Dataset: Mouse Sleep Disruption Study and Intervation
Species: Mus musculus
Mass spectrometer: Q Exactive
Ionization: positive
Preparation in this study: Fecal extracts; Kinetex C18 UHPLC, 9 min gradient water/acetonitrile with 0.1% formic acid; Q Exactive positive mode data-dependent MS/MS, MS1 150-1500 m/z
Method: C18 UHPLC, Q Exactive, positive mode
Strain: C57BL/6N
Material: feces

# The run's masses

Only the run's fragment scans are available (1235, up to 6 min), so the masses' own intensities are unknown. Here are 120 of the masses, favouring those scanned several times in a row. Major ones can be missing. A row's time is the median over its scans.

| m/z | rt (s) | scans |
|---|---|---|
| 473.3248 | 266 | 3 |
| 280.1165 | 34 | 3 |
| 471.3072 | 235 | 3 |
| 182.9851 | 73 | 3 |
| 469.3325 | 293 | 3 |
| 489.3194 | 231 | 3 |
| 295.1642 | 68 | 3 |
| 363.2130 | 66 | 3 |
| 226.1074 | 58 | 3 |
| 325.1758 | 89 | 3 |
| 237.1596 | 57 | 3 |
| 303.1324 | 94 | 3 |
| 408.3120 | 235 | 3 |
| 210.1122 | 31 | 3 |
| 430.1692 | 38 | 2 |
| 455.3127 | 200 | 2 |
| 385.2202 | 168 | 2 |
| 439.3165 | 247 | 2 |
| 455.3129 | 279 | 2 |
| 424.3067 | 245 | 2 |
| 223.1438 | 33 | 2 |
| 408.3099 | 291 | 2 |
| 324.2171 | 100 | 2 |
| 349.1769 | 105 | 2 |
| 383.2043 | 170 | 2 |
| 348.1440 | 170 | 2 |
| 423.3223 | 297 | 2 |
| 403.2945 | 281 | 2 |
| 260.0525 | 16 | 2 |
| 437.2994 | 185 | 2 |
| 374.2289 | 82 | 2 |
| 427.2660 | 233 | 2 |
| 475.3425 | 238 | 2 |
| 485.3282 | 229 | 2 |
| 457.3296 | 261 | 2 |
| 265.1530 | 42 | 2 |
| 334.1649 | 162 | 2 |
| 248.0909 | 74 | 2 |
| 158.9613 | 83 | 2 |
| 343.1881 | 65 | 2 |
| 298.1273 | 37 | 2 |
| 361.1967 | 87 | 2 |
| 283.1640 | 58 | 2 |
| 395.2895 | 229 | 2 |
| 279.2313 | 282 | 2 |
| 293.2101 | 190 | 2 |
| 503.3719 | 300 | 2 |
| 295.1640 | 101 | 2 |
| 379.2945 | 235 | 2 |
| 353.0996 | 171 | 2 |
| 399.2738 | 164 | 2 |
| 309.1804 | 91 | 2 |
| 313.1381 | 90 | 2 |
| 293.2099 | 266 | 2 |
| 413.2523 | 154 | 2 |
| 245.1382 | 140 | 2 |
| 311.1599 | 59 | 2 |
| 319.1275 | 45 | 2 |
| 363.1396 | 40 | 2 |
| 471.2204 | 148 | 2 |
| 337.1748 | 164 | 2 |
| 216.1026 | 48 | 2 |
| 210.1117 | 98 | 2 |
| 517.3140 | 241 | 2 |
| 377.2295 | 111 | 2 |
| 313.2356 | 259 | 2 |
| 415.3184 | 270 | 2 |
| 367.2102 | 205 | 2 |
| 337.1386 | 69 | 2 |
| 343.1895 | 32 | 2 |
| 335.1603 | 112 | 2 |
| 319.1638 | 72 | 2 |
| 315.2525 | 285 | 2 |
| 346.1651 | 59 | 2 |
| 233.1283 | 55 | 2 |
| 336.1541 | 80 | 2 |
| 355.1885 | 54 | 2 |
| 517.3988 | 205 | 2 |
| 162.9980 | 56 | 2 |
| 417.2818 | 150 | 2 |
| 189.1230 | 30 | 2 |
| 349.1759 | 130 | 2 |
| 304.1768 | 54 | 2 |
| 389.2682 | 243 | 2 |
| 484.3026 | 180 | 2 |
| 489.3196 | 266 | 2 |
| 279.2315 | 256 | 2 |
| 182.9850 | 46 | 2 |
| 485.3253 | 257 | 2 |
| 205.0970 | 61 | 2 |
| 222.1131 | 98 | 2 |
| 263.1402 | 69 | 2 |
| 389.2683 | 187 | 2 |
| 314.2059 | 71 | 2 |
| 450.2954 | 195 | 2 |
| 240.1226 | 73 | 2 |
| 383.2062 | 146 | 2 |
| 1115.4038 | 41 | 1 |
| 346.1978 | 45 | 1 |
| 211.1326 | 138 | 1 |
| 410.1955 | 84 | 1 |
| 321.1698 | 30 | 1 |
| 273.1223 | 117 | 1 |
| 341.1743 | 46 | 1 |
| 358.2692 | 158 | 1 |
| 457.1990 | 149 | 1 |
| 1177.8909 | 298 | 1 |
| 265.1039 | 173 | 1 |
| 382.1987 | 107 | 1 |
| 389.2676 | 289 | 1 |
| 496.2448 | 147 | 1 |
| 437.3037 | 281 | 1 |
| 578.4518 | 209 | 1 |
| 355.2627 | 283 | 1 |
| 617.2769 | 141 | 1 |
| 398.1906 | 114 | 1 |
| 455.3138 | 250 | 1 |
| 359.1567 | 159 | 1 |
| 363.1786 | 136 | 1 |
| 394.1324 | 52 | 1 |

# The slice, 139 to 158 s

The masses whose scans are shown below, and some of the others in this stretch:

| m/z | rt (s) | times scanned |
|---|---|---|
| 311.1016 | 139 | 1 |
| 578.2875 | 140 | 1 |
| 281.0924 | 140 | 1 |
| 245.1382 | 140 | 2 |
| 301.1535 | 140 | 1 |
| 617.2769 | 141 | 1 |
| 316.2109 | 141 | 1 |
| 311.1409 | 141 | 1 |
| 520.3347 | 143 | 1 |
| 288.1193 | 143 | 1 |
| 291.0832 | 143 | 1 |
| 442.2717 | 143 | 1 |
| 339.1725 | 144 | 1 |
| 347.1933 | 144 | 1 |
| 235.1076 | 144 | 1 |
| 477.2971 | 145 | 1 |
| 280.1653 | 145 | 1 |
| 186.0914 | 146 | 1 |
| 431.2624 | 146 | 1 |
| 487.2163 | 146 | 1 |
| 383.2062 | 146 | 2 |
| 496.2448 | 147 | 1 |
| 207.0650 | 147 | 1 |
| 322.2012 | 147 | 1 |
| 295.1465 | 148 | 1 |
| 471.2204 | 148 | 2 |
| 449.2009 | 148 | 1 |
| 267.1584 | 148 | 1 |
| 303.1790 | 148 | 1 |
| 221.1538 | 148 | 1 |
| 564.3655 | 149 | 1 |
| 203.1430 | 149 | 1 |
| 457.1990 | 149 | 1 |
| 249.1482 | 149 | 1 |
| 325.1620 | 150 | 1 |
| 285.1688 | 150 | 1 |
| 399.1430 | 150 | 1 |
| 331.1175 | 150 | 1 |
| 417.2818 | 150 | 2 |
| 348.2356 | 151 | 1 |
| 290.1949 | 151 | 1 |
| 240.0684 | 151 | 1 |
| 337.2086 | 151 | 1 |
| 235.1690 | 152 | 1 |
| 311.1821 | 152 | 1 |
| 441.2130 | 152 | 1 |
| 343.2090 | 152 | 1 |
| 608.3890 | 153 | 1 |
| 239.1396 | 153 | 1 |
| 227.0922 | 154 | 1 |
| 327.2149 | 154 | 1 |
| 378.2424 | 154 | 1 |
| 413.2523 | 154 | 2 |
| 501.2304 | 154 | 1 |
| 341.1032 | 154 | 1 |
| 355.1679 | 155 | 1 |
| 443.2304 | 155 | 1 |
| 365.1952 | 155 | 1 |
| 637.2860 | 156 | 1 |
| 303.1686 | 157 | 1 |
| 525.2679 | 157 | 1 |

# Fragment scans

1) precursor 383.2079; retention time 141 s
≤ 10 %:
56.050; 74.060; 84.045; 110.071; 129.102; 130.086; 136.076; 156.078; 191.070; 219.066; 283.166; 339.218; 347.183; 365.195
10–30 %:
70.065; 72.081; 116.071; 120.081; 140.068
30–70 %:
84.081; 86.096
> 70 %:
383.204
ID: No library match. Tentative formulas, best first: C21H27N4O3+, score 0.32. Small ions: 120.081 C8H10N+, 116.071 C5H10NO2+, 86.096 C5H12N+, 84.081 C5H10N+, 84.045 C4H6NO+, 74.060 C3H8NO+, 72.081 C4H10N+, 70.065 C4H8N+, 56.050 C3H6N+.

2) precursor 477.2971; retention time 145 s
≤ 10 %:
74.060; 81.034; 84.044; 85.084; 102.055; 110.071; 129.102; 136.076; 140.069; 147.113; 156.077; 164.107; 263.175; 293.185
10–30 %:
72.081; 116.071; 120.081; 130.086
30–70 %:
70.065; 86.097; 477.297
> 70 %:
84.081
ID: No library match. Tentative formulas, best first: C26H41N2O6+, score 0.52. If right, neutral C26H40N2O6, [M+H]+. Assuming C26H41N2O6+: fragment formulas: 293.185 C16H25N2O3+, 136.076 C8H10NO+, 130.086 C6H12NO2+, 129.102 C6H13N2O+, 120.081 C8H10N+, 116.071 C5H10NO2+, 86.097 C5H12N+, 84.081 C5H10N+, 84.044 C4H6NO+, 72.081 C4H10N+, 70.065 C4H8N+.

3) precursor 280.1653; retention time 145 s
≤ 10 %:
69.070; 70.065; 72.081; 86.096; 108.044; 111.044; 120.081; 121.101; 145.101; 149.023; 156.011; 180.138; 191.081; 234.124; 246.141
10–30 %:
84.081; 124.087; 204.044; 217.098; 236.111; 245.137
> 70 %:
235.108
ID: Tentative composition C14H22N3O3+.
Fragment ions:
  70.065 C4H8N+
  84.081 C5H10N+ (C9H12N2O3 lost)
  86.096 C5H12N+ (C9H10N2O3 lost)
  108.044 C6H6NO+ (C8H16N2O2 lost)
  120.081 C8H10N+ (C6H12N2O3 lost)
  121.101 C9H13+ (C5H9N3O3 lost)
  124.087 C6H10N3+ (C8H12O3 lost)
  149.023 C8H5O3+ (C6H17N3 lost)
  191.081 C10H11N2O2+ (C4H11NO lost)
  217.098 C12H13N2O2+
  235.108 C12H15N2O3+ (C2H7N lost)

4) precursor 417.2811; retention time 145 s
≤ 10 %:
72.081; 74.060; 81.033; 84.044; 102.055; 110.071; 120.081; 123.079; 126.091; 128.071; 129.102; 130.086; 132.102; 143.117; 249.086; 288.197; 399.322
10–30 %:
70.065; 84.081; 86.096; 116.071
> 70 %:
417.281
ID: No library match. Tentative formulas, best first: C18H37N6O5+, score 0.13. Small ions: 132.102 C6H14NO2+, 120.081 C8H10N+, 116.071 C5H10NO2+, 110.071 C5H8N3+, 102.055 C4H8NO2+, 86.096 C5H12N+, 84.081 C5H10N+, 84.044 C4H6NO+, 74.060 C3H8NO+, 72.081 C4H10N+, 70.065 C4H8N+.

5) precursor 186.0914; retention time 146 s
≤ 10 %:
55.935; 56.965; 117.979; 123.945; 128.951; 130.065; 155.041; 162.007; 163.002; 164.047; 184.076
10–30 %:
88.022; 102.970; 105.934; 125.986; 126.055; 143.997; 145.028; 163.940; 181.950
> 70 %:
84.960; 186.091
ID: Tentative composition C12H12NO+. May be an in-source fragment. Some main peaks are unassigned, so the spectrum may be mixed.

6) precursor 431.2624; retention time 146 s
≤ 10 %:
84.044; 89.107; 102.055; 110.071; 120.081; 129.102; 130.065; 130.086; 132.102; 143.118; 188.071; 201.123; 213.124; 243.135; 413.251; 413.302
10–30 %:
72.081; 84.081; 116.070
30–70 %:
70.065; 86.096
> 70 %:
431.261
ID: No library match. No formula scored well. Small ions: 120.081 C8H10N+, 116.070 C5H10NO2+, 102.055 C4H8NO2+, 89.107 C4H13N2+, 86.096 C5H12N+, 84.081 C5H10N+, 84.044 C4H6NO+, 72.081 C4H10N+, 70.065 C4H8N+.

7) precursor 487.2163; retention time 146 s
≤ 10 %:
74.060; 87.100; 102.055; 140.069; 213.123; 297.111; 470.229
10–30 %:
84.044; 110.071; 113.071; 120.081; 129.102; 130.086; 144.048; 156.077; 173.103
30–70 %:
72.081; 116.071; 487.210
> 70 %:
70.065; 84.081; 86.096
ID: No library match. No formula scored well. Small ions: 120.081 C8H10N+, 116.071 C5H10NO2+, 113.071 C5H9N2O+, 102.055 C4H8NO2+, 86.096 C5H12N+, 84.081 C5H10N+, 84.044 C4H6NO+, 74.060 C3H8NO+, 72.081 C4H10N+, 70.065 C4H8N+.

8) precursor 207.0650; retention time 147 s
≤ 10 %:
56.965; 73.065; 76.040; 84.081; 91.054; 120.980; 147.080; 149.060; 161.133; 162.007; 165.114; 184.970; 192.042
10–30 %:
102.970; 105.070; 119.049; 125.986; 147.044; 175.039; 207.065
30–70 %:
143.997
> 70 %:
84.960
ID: Likely calcium adduct ion: CaC5H15N2O4+.

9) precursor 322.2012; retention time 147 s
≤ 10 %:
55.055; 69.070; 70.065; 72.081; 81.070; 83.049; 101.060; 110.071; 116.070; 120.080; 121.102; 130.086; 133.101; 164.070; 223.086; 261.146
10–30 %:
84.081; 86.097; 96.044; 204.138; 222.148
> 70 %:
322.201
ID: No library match. Tentative formulas, best first: C18H28NO4+, score 0.83. Assuming C18H28NO4+: fragments: 222.148 C13H20NO2+, 204.138 C13H18NO+, 164.070 C9H10NO2+, 133.101 C10H13+, 130.086 C6H12NO2+, 121.102 C9H13+, 120.080 C8H10N+, 116.070 C5H10NO2+, 101.060 C5H9O2+, 96.044 C5H6NO+, 86.097 C5H12N+, 84.081 C5H10N+, 83.049 C5H7O+, 81.070 C6H9+, 72.081 C4H10N+, 70.065 C4H8N+, 69.070 C5H9+, 55.055 C4H7+.

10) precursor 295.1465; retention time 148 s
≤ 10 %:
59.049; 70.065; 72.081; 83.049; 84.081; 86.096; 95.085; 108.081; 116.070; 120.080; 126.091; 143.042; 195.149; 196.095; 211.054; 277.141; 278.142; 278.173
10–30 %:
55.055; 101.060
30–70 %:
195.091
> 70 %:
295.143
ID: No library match. Tentative formulas, best first: C15H23N2O2S+, score 0.44. Small ions: 84.081 C5H10N+, 83.049 C5H7O+, 70.065 C4H8N+, 59.049 C3H7O+, 55.055 C4H7+.

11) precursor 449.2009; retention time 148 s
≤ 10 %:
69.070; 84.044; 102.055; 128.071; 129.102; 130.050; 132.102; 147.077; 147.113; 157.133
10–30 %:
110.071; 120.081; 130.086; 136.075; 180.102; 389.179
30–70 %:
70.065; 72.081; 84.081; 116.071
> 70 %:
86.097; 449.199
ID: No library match. No formula scored well. Mass differences fit C2H4O2 to 389.179. Small ions: 147.113 C6H15N2O2+, 130.050 C5H8NO3+, 120.081 C8H10N+, 116.071 C5H10NO2+, 110.071 C5H8N3+, 102.055 C4H8NO2+, 86.097 C5H12N+, 84.081 C5H10N+, 84.044 C4H6NO+, 72.081 C4H10N+, 70.065 C4H8N+.

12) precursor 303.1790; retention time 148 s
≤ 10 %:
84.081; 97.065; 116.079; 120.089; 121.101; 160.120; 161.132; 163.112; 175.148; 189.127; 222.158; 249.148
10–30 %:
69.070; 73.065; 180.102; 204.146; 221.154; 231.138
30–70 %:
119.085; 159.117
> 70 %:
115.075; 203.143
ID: Likely formula C15H26O6 ([M+H]+, ion C15H27O6+).
Fragment ions:
  69.070 C5H9+
  73.065 C4H9O+
  97.065 C6H9O+
  115.075 C6H11O2+ (C9H16O4 lost)
  119.085 C9H11+
  121.101 C9H13+ (C6H14O6 lost)
  159.117 C12H15+
  161.132 C12H17+
  163.112 C11H15O+
  175.148 C13H19+
  189.127 C13H17O+
  203.143 C14H19O+
  221.154 C14H21O2+
  231.138 C15H19O2+
  249.148 C15H21O3+ (3 H2O lost)

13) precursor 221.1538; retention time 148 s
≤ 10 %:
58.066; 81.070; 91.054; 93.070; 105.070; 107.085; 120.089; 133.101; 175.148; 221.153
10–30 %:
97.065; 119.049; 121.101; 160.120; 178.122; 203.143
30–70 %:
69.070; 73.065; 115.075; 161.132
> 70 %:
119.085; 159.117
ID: Likely formula C14H20O2 ([M+H]+, ion C14H21O2+).
Fragment ions:
  69.070 C5H9+ (C9H12O2 lost)
  73.065 C4H9O+ (C10H12O lost)
  81.070 C6H9+ (C8H12O2 lost)
  91.054 C7H7+ (C7H14O2 lost)
  93.070 C7H9+ (C7H12O2 lost)
  97.065 C6H9O+ (C8H12O lost)
  105.070 C8H9+ (C6H12O2 lost)
  107.085 C8H11+ (C6H10O2 lost)
  115.075 C6H11O2+ (C8H10 lost)
  119.049 C8H7O+ (C6H14O lost)
  119.085 C9H11+ (C5H10O2 lost)
  121.101 C9H13+ (C5H8O2 lost)
  133.101 C10H13+ (C4H8O2 lost)
  159.117 C12H15+ (C2H6O2 lost)
  161.132 C12H17+ (C2H4O2 lost)
  175.148 C13H19+ (CH2O2 lost)
  203.143 C14H19O+ (H2O lost)
  221.153 precursor

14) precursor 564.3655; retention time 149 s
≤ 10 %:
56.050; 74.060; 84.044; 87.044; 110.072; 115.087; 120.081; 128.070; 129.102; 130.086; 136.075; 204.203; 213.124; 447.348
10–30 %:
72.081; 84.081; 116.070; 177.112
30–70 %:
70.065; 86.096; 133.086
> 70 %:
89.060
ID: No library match. Tentative formulas, best first: C28H55NO8P+, score 0.42. Small ions: 120.081 C8H10N+, 116.070 C5H10NO2+, 89.060 C4H9O2+, 87.044 C4H7O2+, 86.096 C5H12N+, 84.081 C5H10N+, 84.044 C4H6NO+, 72.081 C4H10N+, 70.065 C4H8N+.

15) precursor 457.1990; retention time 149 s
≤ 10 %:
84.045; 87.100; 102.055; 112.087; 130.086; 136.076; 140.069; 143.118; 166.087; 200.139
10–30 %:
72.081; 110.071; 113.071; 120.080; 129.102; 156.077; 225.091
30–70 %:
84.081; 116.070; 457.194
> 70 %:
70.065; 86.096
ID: Tentative composition C24H29N2O7+. A better scan would help confirm this.
Fragment ions:
  70.065 C4H8N+
  72.081 C4H10N+
  84.045 C4H6NO+
  84.081 C5H10N+
  86.096 C5H12N+
  102.055 C4H8NO2+
  113.071 C5H9N2O+
  116.070 C5H10NO2+
  120.080 C8H10N+
  129.102 C6H13N2O+
  130.086 C6H12NO2+
  136.076 C8H10NO+
  143.118 C7H15N2O+
  166.087 C9H12NO2+
  225.091 C15H13O2+
  457.194 precursor

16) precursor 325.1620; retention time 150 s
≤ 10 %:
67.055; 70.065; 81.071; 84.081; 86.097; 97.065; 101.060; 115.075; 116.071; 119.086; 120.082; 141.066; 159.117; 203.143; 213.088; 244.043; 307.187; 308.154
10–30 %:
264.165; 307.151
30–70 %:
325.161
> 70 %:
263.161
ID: Comes out with scan 12, and together they fit one molecule, C15H26O6, as [M+H]+ there and [M+Na]+ here. The ion is then C15H26NaO6+.
Fragment ions:
  263.161 C14H24NaO3+ (CH2O3 lost)
  307.151 C15H24NaO5+ (H2O lost)
  325.161 precursor

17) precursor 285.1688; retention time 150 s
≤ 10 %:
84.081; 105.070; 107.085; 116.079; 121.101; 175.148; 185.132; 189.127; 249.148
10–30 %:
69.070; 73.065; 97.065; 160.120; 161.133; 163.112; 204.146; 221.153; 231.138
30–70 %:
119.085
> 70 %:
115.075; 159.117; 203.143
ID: Elutes with scan 12, and together they fit one molecule, C15H26O6, as [M+H]+ there and [M+H-H2O]+ here. The ion is then C15H25O5+.
Fragment ions:
  69.070 C5H9+
  73.065 C4H9O+
  97.065 C6H9O+ (C9H16O4 lost)
  105.070 C8H9+ (C7H16O5 lost)
  107.085 C8H11+ (C7H14O5 lost)
  115.075 C6H11O2+ (C9H14O3 lost)
  119.085 C9H11+ (C6H14O5 lost)
  121.101 C9H13+ (C6H12O5 lost)
  159.117 C12H15+
  161.133 C12H17+ (C3H8O5 lost)
  163.112 C11H15O+ (C4H10O4 lost)
  175.148 C13H19+ (C2H6O5 lost)
  185.132 C14H17+
  189.127 C13H17O+
  203.143 C14H19O+
  221.153 C14H21O2+ (CH2O2 + H2O lost)
  231.138 C15H19O2+ (3 H2O lost)
  249.148 C15H21O3+ (2 H2O lost)

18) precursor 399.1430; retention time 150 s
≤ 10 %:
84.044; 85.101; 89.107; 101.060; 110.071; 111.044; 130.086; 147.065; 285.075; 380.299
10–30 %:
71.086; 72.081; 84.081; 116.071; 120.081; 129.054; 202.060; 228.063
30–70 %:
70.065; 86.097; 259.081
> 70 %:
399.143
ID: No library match. Tentative formulas, best first: C15H23N6O5S+, score 0.20. Small ions: 120.081 C8H10N+, 116.071 C5H10NO2+, 89.107 C4H13N2+, 86.097 C5H12N+, 85.101 C6H13+, 84.081 C5H10N+, 84.044 C4H6NO+, 72.081 C4H10N+, 71.086 C5H11+, 70.065 C4H8N+.

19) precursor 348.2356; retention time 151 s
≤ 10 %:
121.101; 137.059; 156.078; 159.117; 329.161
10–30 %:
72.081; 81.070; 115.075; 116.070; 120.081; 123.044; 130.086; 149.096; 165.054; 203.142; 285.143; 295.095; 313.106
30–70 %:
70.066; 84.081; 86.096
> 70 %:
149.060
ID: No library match. Tentative formulas, best first: C17H34NO6+, score 0.23. Small ions: 159.117 C12H15+, 121.101 C9H13+, 120.081 C8H10N+, 116.070 C5H10NO2+, 86.096 C5H12N+, 84.081 C5H10N+, 81.070 C6H9+, 72.081 C4H10N+, 70.066 C4H8N+.

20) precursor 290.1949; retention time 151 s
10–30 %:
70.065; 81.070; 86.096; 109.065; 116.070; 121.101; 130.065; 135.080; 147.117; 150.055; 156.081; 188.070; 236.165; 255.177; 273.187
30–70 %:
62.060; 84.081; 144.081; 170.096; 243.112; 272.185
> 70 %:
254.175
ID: Likely formula C14H27NO5 ([M+H]+, ion C14H28NO5+). A better scan would help confirm this.
Fragment ions:
  62.060 C2H8NO+
  70.065 C4H8N+
  81.070 C6H9+
  84.081 C5H10N+
  86.096 C5H12N+
  109.065 C7H9O+
  116.070 C5H10NO2+ (C9H18O3 lost)
  121.101 C9H13+
  130.065 C9H8N+
  135.080 C9H11O+
  144.081 C10H10N+
  147.117 C11H15+
  150.055 C8H8NO2+
  156.081 C11H10N+
  236.165 C14H22NO2+ (3 H2O lost)
  254.175 C14H24NO3+ (2 H2O lost)
  272.185 C14H26NO4+ (H2O lost)

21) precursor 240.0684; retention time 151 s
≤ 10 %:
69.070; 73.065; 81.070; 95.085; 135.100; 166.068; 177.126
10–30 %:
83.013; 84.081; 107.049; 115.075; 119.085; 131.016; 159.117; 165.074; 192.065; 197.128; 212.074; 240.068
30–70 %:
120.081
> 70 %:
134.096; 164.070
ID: Tentative composition C11H14NO3S+.
Fragment ions:
  69.070 C5H9+ (C6H5NO3S lost)
  73.065 C4H9O+ (C7H5NO2S lost)
  81.070 C6H9+ (C5H5NO3S lost)
  83.013 C4H3O2+ (C7H11NOS lost)
  84.081 C5H10N+ (C6H4O3S lost)
  95.085 C7H11+ (C4H3NO3S lost)
  107.049 C7H7O+ (C4H7NO2S lost)
  115.075 C6H11O2+ (C5H3NOS lost)
  119.085 C9H11+ (C2H3NO3S lost)
  120.081 C8H10N+ (C3H4O3S lost)
  131.016 C5H7O2S+ (C6H7NO lost)
  134.096 C9H12N+ (C2H2O3S lost)
  164.070 C9H10NO2+ (C2H4OS lost)
  166.068 C9H12NS+ (C2H2O3 lost)
  192.065 C10H10NO3+ (CH4S lost)
  212.074 C10H14NO2S+ (CO lost)
  240.068 precursor

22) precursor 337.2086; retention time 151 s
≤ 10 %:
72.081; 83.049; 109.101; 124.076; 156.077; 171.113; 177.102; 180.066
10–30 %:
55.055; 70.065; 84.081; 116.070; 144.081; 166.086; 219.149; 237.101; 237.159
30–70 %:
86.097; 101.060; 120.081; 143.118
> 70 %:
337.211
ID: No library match. No formula scored well. Small ions: 124.076 C7H10NO+, 120.081 C8H10N+, 116.070 C5H10NO2+, 109.101 C8H13+, 86.097 C5H12N+, 84.081 C5H10N+, 83.049 C5H7O+, 72.081 C4H10N+, 70.065 C4H8N+, 55.055 C4H7+.

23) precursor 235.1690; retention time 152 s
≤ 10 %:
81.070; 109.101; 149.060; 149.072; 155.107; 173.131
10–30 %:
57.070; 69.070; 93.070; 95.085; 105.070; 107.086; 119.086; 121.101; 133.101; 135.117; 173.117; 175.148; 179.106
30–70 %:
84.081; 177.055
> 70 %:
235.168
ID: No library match. No formula scored well. Mass differences fit C4H8 to 179.106, C2H4O2 to 175.148. Small ions: 155.107 C9H15O2+, 135.117 C10H15+, 133.101 C10H13+, 121.101 C9H13+, 119.086 C9H11+, 109.101 C8H13+, 107.086 C8H11+, 105.070 C8H9+, 95.085 C7H11+, 93.070 C7H9+, 84.081 C5H10N+, 81.070 C6H9+, 69.070 C5H9+, 57.070 C4H9+.

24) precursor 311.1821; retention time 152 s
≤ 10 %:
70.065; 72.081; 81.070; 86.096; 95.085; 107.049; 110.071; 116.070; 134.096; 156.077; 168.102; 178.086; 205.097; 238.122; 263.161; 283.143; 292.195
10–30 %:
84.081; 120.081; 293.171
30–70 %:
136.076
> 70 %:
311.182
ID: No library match. No formula scored well. Mass differences fit H2O to 293.171. Small ions: 134.096 C9H12N+, 116.070 C5H10NO2+, 95.085 C7H11+, 86.096 C5H12N+, 84.081 C5H10N+, 81.070 C6H9+, 72.081 C4H10N+, 70.065 C4H8N+.

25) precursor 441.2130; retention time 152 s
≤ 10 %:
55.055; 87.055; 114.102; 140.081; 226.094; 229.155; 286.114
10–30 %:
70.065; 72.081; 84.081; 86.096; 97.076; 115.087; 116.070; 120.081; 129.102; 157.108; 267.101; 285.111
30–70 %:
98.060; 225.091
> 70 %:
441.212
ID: Likely formula C23H28N4O5 ([M+H]+, ion C23H29N4O5+).
Fragment ions:
  55.055 C4H7+
  70.065 C4H8N+
  72.081 C4H10N+
  84.081 C5H10N+
  86.096 C5H12N+
  87.055 C3H7N2O+
  97.076 C5H9N2+
  98.060 C5H8NO+
  114.102 C5H12N3+
  115.087 C5H11N2O+
  116.070 C5H10NO2+
  120.081 C8H10N+
  129.102 C6H13N2O+
  140.081 C6H10N3O+
  157.108 C6H13N4O+
  225.091 C15H13O2+
  229.155 C11H21N2O3+
  267.101 C17H15O3+ (C6H14N4O2 lost)
  285.111 C17H17O4+ (C6H12N4O lost)
  441.212 precursor
Structure candidates for C23H28N4O5 [M+H]+, most likely first:
  N=C(N)NCCCCNC(=O)C1c2cc(CCC(=O)O)ccc2OC1c1ccc(O)cc1 (in silico) (0.13)
  N=C(N)NCCCCNC(=O)C1C(c2ccc(O)cc2)C(C(=O)O)C1c1ccc(O)cc1 (in silico) (0.03)
  not listed (0.84)

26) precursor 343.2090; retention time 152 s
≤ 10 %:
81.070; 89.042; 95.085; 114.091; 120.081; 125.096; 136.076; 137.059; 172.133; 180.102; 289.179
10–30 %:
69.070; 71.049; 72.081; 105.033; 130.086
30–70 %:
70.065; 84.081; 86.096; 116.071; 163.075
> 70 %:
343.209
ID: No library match. No formula scored well. Mass differences fit 3 H2O to 289.179. Small ions: 136.076 C8H10NO+, 120.081 C8H10N+, 116.071 C5H10NO2+, 95.085 C7H11+, 86.096 C5H12N+, 84.081 C5H10N+, 81.070 C6H9+, 72.081 C4H10N+, 71.049 C4H7O+, 70.065 C4H8N+, 69.070 C5H9+.

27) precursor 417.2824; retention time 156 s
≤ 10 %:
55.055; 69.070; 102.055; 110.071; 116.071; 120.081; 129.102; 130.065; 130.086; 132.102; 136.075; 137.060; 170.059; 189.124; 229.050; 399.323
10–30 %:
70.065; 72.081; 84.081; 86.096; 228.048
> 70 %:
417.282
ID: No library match. No formula scored well. Small ions: 132.102 C6H14NO2+, 130.065 C9H8N+, 120.081 C8H10N+, 116.071 C5H10NO2+, 110.071 C5H8N3+, 102.055 C4H8NO2+, 86.096 C5H12N+, 84.081 C5H10N+, 72.081 C4H10N+, 70.065 C4H8N+, 69.070 C5H9+, 55.055 C4H7+.

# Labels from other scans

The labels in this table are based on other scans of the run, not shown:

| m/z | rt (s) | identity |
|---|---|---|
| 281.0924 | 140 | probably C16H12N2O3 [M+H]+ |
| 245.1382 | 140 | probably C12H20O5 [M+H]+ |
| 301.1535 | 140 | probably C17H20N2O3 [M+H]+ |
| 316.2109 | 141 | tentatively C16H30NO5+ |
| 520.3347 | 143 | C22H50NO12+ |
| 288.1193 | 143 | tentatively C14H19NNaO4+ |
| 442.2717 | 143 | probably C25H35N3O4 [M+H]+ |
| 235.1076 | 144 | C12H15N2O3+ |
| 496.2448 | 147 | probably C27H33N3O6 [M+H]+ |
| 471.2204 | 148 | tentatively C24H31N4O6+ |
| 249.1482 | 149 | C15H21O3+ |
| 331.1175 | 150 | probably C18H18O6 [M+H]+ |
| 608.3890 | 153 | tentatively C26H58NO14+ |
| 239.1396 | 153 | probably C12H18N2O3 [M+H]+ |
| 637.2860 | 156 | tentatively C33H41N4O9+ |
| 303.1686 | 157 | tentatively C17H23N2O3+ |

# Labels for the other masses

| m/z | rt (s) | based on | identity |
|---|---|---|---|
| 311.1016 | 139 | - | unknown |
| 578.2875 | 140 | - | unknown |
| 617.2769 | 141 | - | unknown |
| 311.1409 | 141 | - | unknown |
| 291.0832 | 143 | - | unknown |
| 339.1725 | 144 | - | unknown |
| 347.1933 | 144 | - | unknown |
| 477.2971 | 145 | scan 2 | unknown |
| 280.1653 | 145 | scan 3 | tentatively C14H22N3O3+ |
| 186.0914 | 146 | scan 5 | tentatively C12H12NO+ (the spectrum may be mixed) |
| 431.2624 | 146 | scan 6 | unknown |
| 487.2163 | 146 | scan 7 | unknown |
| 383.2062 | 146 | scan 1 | unknown |
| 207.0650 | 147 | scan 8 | probably a calcium adduct ion |
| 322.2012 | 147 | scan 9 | unknown |
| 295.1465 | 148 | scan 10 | unknown |
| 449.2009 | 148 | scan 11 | unknown |
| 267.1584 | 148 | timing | probably [M+H-2H2O]+ of the molecule that gives 303.1790 (C15H26O6) |
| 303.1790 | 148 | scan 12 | probably C15H26O6 [M+H]+ |
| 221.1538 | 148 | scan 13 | probably C14H20O2 [M+H]+ |
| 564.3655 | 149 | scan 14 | unknown |
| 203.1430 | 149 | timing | probably [M+H-H2O]+ of the molecule that gives 221.1538 (C14H20O2) |
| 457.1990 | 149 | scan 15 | tentatively C24H29N2O7+ |
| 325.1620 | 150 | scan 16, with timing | probably [M+Na]+ of the molecule that gives 303.1790 (C15H26O6) |
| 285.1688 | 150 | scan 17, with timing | probably [M+H-H2O]+ of the molecule that gives 303.1790 (C15H26O6) |
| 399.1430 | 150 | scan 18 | unknown |
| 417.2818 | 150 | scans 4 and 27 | unknown |
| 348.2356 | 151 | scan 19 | unknown |
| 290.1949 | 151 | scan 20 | probably C14H27NO5 [M+H]+ |
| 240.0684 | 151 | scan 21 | tentatively C11H14NO3S+ |
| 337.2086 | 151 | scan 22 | unknown |
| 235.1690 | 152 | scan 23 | unknown |
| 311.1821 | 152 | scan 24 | unknown |
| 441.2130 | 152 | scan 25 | probably C23H28N4O5 [M+H]+ |
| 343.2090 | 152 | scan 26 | unknown |
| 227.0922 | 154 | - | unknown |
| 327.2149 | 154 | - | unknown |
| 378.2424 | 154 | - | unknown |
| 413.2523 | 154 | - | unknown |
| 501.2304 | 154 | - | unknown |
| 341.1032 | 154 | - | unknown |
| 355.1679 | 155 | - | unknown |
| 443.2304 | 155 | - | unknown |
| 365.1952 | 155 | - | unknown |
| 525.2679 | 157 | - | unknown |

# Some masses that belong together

- At 148 s, 4 masses probably come from one molecule, C15H26O6: 303.1790 [M+H]+, 325.1620 [M+Na]+, 285.1688 [M+H-H2O]+ and 267.1584 [M+H-2H2O]+.
- At 148 s, 2 masses probably come from one molecule, C14H20O2: 221.1538 [M+H]+ and 203.1430 [M+H-H2O]+.